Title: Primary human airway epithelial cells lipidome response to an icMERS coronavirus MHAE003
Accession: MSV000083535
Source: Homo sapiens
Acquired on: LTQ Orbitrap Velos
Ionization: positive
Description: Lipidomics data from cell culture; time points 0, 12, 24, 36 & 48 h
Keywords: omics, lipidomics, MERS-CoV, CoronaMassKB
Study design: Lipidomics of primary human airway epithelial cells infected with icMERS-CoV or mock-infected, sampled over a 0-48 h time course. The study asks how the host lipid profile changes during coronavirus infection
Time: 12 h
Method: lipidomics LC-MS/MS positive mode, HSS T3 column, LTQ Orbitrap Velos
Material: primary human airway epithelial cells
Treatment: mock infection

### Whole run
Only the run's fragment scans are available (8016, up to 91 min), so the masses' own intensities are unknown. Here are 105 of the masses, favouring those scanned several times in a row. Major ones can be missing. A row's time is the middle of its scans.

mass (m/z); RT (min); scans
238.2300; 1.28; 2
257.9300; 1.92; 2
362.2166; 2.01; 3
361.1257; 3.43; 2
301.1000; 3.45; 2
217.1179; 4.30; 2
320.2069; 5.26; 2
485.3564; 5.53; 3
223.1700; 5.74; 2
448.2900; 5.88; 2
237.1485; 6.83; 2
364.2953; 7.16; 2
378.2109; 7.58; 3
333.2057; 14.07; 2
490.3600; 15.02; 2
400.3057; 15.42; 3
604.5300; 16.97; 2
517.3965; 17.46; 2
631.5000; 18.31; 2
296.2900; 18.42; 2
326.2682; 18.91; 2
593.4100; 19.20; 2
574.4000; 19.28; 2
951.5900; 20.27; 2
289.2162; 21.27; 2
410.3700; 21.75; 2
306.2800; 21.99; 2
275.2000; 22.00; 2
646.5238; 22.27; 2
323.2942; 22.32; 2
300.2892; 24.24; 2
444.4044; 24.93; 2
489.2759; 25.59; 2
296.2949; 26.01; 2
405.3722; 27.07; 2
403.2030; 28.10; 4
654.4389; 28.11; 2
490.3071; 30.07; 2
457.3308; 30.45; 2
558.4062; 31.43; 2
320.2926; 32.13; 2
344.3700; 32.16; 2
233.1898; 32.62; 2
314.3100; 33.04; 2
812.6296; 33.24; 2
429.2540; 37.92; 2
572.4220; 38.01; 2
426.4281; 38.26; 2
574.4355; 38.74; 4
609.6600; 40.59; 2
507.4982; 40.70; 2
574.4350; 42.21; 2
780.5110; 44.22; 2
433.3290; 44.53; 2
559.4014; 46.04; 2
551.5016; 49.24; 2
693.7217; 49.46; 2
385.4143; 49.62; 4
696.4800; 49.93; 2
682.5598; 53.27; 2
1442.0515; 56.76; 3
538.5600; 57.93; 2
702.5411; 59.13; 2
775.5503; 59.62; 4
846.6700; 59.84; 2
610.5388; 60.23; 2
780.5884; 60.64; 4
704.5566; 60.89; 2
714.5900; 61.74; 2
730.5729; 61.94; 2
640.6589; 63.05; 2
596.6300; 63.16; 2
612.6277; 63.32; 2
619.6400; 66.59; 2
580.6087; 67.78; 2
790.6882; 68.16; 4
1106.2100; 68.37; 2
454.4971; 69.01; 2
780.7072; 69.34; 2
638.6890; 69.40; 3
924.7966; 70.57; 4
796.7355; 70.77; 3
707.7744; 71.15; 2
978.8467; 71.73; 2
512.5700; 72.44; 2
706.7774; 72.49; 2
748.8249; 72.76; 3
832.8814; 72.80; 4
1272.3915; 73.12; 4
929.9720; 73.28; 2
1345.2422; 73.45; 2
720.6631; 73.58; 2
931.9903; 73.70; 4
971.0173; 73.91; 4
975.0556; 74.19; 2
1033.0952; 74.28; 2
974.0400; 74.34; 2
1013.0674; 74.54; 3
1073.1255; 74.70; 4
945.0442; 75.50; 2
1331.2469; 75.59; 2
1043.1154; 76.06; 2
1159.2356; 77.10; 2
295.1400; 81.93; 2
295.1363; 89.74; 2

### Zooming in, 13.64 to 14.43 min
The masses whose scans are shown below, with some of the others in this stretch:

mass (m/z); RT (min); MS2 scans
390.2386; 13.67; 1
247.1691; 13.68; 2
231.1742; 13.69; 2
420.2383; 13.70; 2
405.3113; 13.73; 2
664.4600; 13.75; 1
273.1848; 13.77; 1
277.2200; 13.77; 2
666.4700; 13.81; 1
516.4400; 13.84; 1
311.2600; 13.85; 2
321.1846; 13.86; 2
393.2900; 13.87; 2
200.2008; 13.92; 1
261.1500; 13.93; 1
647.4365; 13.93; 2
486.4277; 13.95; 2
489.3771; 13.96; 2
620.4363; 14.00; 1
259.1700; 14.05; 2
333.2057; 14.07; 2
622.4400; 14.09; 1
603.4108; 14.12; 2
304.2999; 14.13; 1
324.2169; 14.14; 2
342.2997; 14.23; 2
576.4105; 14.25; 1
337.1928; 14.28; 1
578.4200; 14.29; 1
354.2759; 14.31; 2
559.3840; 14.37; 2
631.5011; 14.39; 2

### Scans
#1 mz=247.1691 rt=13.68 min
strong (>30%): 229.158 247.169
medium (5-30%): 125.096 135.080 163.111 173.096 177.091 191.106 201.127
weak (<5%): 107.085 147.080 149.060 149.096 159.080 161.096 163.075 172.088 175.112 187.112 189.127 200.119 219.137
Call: Ion C16H23O2+, likely [M+H]+ of C16H22O2; structure open.
Peak assignments:
- 107.085 C8H11+
- 125.096 C8H13O+
- 135.080 C9H11O+
- 147.080 C10H11O+
- 149.060 C9H9O2+ loss of C7H14
- 149.096 C10H13O+ loss of C6H10O
- 159.080 C11H11O+ loss of C5H12O
- 161.096 C11H13O+ loss of C5H10O
- 163.075 C10H11O2+ loss of C6H12
- 163.111 C11H15O+ loss of C5H8O
- 173.096 C12H13O+ loss of C4H10O
- 175.112 C12H15O+ loss of C4H8O
- 177.091 C11H13O2+ loss of C5H10
- 187.112 C13H15O+ loss of C3H8O
- 189.127 C13H17O+ loss of C3H6O
- 191.106 C12H15O2+ loss of C4H8
- 200.119 C14H16O+•
- 201.127 C14H17O+ loss of C2H6O
- 219.137 C14H19O2+ loss of C2H4
- 229.158 C16H21O+ loss of H2O
- 247.169 precursor

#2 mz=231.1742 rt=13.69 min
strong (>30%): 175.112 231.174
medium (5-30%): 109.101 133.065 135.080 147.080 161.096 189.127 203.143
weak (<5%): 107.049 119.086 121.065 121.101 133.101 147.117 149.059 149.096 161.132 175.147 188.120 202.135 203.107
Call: Ion formula C16H23O+; adduct and structure open.
Peak assignments:
- 107.049 C7H7O+
- 109.101 C8H13+
- 133.065 C9H9O+ loss of C7H14
- 135.080 C9H11O+ loss of C7H12
- 147.080 C10H11O+ loss of C6H12
- 149.096 C10H13O+ loss of C6H10
- 161.096 C11H13O+ loss of C5H10
- 161.132 C12H17+ loss of C4H6O
- 175.112 C12H15O+ loss of C4H8
- 175.147 C13H19+ loss of C3H4O
- 189.127 C13H17O+ loss of C3H6
- 203.143 C14H19O+ loss of C2H4
- 231.174 precursor

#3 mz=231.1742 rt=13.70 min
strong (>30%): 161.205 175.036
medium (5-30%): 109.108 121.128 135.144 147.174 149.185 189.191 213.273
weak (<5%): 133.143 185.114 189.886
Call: Ion formula C16H23O+; adduct and structure open. A better scan would help confirm this. Much of the strong signal is not assigned to this ion.

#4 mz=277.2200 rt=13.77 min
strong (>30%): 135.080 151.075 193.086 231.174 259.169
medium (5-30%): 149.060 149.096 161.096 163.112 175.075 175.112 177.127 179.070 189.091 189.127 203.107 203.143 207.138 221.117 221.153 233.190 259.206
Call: No confident match or formula.

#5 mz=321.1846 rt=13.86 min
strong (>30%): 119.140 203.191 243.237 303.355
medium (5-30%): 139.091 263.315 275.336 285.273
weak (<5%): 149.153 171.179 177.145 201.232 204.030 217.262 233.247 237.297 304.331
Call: Ion formula C22H25O2+; adduct and structure open. A better scan would help confirm this. Much of the strong signal is not assigned to this ion.

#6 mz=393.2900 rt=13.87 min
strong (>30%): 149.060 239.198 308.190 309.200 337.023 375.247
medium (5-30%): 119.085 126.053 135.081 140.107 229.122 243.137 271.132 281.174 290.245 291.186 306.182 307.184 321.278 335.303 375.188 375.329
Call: Fragments with one fitting formula: 119.085 C9H11+.

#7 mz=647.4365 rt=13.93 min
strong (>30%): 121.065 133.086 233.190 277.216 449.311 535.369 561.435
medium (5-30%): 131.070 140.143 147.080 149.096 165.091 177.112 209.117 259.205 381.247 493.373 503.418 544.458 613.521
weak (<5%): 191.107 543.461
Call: Ion C34H63O11+, likely [M+H]+ of C34H62O11; structure open.
Structure candidates for C34H62O11 [M+H]+, most likely first:
- Oxtoxynol-10, CC(C)(C)CC(C)(C)c1ccc(OCCOCCOCCOCCOCCOCCOCCOCCOCCOCCO)cc1 0.45
- CCCCCCCCc1ccc(OCCOCCOCCOCCOCCOCCOCCOCCOCCOCCO)cc1 0.10
- CC(C)(C)CC(C)(C)c1ccccc1OCCOCCOCCOCCOCCOCCOCCOCCOCCOCCO 0.04
- not listed 0.41
Peak assignments:
- 121.065 C8H9O+
- 131.070 C6H11O3+
- 133.086 C6H13O3+
- 147.080 C10H11O+
- 149.096 C10H13O+
- 165.091 C10H13O2+
- 177.112 C8H17O4+
- 191.107 C12H15O2+
- 209.117 C12H17O3+
- 233.190 C16H25O+
- 259.205 C18H27O+
- 277.216 C18H29O2+
- 381.247 C18H37O8+
- 449.311 C23H45O8+
- 493.373 C26H53O8+
- 561.435 C31H61O8+ loss of C3H2O3

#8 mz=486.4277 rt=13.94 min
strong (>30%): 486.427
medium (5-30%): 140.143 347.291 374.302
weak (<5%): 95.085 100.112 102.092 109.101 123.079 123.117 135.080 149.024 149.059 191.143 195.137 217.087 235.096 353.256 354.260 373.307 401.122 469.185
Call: Tentative composition C28H52N7+.
Structure candidates for C28H51N7 [M+H]+, most likely first:
- CCCCCCCCN(c1nc(N2CCCC2)nc(N2CCCC2)n1)C1CC(C)(C)NC(C)(C)C1 0.22
- not listed 0.78
Peak assignments:
- 140.143 C9H18N+
- 347.291 C19H35N6+
- 373.307 C21H37N6+
- 374.302 C20H36N7+
- 486.427 precursor

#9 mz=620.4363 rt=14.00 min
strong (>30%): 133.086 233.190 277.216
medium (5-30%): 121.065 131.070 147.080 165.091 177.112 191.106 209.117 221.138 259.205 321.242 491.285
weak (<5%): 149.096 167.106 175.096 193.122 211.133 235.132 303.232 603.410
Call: Ion C32H62NO10+, likely [M+NH4]+ of C32H58O10; structure open.
Structure candidates for C32H58O10 [M+NH4]+, most likely first:
- Igepal CA, CC(C)(C)CC(C)(C)c1ccc(OCCOCCOCCOCCOCCOCCOCCOCCOCCO)cc1 0.44
- CCCCCCCCc1ccc(OCCOCCOCCOCCOCCOCCOCCOCCOCCO)cc1 0.14
- not listed 0.42
Peak assignments:
- 121.065 C8H9O+
- 131.070 C6H11O3+
- 133.086 C6H13O3+
- 147.080 C10H11O+
- 149.096 C10H13O+
- 165.091 C10H13O2+
- 177.112 C8H17O4+
- 191.106 C12H15O2+
- 209.117 C12H17O3+
- 221.138 C10H21O5+
- 233.190 C16H25O+
- 259.205 C18H27O+
- 277.216 C18H29O2+
- 321.242 C20H33O3+
- 491.285 C24H43O10+
- 603.410 C32H59O10+ loss of NH3

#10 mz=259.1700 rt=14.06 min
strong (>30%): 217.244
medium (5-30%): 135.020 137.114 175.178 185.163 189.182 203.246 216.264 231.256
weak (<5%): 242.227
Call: Ion formula C17H23O2+; adduct and structure open. A better scan would help confirm this. Much of the strong signal is not assigned to this ion.

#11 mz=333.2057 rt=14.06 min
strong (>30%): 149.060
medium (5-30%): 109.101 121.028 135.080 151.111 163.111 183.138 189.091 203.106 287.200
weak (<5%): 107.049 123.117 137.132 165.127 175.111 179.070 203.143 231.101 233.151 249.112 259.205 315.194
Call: Ion C20H29O4+, likely [M+H]+ of C20H28O4; structure open.
Peak assignments:
- 109.101 C8H13+
- 121.028 C7H5O2+
- 135.080 C9H11O+
- 149.060 C9H9O2+
- 151.111 C10H15O+
- 163.111 C11H15O+
- 183.138 C11H19O2+
- 189.091 C12H13O2+
- 203.106 C13H15O2+
- 249.112 C14H17O4+ loss of C6H12
- 287.200 C19H27O2+ loss of CH2O2
- 315.194 C20H27O3+ loss of H2O

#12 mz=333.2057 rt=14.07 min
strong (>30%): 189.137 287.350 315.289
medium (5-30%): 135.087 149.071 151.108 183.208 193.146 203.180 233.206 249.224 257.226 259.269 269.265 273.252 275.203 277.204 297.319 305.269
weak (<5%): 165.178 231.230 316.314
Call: Ion formula C20H29O4+; adduct and structure open. A better scan would help confirm this. Much of the strong signal is not assigned to this ion.

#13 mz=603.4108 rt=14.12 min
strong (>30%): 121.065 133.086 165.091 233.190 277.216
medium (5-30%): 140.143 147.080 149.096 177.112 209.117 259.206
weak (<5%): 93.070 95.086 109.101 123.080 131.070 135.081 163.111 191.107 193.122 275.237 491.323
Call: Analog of Nonoxynol-9 (CCCCCCCCCc1ccc(OCCOCCOCCOCCOCCOCCOCCOCCOCCO)cc1); mass difference -14.0157, -CH2. Formula C32H58O10, [M+H]+. Most simply one CH2 fewer (demethylated form or lower homolog), position undetermined. Treat the relationship as a lead only.
Peak assignments:
- 121.065 C8H9O+
- 133.086 C6H13O3+
- 147.080 C10H11O+
- 165.091 C10H13O2+
- 177.112 C8H17O4+
- 209.117 C12H17O3+
- 233.190 C16H25O+
- 277.216 C18H29O2+

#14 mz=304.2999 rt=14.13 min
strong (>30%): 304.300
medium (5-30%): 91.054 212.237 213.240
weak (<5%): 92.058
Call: [M]+ of C21H38N: Benzododecinium, CCCCCCCCCCCC[N+](C)(C)Cc1ccccc1, or an isomer much like it.
Peak assignments:
- 91.054 C7H7+
- 212.237 C14H30N+ loss of C7H8
- 304.300 precursor

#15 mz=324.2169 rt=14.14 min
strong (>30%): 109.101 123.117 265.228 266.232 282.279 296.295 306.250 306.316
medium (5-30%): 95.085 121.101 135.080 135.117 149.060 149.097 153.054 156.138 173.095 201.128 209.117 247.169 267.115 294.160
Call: Tentative composition C18H30NO4+. A better scan would help confirm this.

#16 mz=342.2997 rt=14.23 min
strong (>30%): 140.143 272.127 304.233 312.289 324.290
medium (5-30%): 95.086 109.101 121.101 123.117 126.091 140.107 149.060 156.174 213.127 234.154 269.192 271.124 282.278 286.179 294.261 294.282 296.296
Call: Ion C20H40NO3+, likely [M+H]+ of C20H39NO3; structure open.
Peak assignments:
- 95.086 C7H11+
- 109.101 C8H13+
- 121.101 C9H13+
- 123.117 C9H15+
- 126.091 C7H12NO+
- 140.107 C8H14NO+
- 140.143 C9H18N+
- 156.174 C10H22N+
- 282.278 C18H36NO+ loss of C2H4O2
- 296.296 C19H38NO+ loss of CH2O2
- 312.289 C19H38NO2+ loss of CH2O
- 324.290 C20H38NO2+ loss of H2O

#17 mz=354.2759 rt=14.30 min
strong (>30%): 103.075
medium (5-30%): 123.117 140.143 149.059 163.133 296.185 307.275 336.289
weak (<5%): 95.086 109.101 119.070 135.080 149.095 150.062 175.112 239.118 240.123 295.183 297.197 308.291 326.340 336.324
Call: Fragments with one fitting formula: 163.133 C8H19O3+, 140.143 C9H18N+, 123.117 C9H15+.

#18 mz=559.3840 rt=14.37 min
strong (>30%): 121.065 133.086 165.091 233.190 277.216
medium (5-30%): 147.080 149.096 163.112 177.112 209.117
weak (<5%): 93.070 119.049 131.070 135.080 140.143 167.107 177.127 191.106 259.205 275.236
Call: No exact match. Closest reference: Nonoxynol-9, CCCCCCCCCc1ccc(OCCOCCOCCOCCOCCOCCOCCOCCOCCO)cc1 ([M+H]+ 617.4259), shifted by -58.0419 (-C3H6O). So [M+H]+ of C30H54O9. The scaffold is a hypothesis.
Peak assignments:
- 121.065 C8H9O+
- 133.086 C6H13O3+
- 147.080 C10H11O+
- 165.091 C10H13O2+
- 177.112 C8H17O4+
- 209.117 C12H17O3+
- 233.190 C16H25O+
- 277.216 C18H29O2+

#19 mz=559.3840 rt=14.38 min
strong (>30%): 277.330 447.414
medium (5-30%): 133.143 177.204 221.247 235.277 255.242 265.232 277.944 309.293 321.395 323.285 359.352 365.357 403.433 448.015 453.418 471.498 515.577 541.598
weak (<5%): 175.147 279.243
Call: Ion formula C30H55O9+; adduct and structure open. A better scan would help confirm this. Much of the strong signal is not assigned to this ion.

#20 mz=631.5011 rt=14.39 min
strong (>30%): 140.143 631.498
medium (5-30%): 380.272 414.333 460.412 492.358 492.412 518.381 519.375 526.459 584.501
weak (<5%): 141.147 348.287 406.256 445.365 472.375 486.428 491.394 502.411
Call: [M+Na]+ of C36H68N2O5; a weak lead is C=C(CCCCCCCC(=O)OC1CC(C)(C)N(OCCCCCCCC)C(C)(C)C1)OOC1CC(C)(C)NC(C)(C)C1 or something close to it.
Peak assignments:
- 140.143 C9H18N+
- 414.333 C25H45NNaO2+
- 472.375 C28H51NNaO3+
- 518.381 C29H53NNaO5+
- 519.375 C28H52N2NaO5+
- 631.498 precursor

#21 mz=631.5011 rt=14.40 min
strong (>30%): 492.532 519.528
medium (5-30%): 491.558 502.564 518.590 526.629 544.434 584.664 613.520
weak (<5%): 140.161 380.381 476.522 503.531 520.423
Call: Tentative composition C36H68N2NaO5+. A better scan would help confirm this.

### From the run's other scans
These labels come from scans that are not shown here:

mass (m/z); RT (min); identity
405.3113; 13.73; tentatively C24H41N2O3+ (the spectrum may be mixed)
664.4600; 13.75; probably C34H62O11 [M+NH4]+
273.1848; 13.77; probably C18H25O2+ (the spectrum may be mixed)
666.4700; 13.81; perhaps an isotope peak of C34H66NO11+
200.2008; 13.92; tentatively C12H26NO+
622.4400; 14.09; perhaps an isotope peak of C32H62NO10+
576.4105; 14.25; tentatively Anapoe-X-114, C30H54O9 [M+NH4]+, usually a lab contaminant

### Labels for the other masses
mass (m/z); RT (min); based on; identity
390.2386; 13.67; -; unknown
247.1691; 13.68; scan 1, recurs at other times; probably C16H22O2 [M+H]+ (perhaps background, or a peak's tail)
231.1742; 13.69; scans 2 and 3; C16H23O+
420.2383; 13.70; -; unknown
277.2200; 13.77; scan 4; unknown
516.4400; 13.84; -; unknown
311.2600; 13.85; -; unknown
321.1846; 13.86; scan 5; probably C22H25O2+ (the spectrum may be mixed)
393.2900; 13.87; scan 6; unknown
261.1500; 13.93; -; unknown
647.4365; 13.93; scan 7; probably C34H62O11 [M+H]+
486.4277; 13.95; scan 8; tentatively C28H52N7+
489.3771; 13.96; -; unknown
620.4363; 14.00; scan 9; probably C32H58O10 [M+NH4]+
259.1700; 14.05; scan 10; probably C17H23O2+ (the spectrum may be mixed)
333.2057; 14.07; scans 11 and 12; probably C20H28O4 [M+H]+
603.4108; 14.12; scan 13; probably C32H58O10 [M+H]+
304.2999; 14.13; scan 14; Benzododecinium or an isomer, C21H38N [M]+, usually a lab contaminant
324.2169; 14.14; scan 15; tentatively C18H30NO4+
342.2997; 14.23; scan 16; probably C20H39NO3 [M+H]+
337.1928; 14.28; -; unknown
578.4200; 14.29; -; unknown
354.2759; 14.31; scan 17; unknown
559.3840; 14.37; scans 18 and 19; probably C30H54O9 [M+H]+
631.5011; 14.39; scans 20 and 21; tentatively C=C(CCCCCCCC(=O)OC1CC(C)(C)N(OCCCCCCCC)C(C)(C)C1)OOC1CC(C)(C)NC(C)(C)C1 or an isomer, C36H68N2O5 [M+Na]+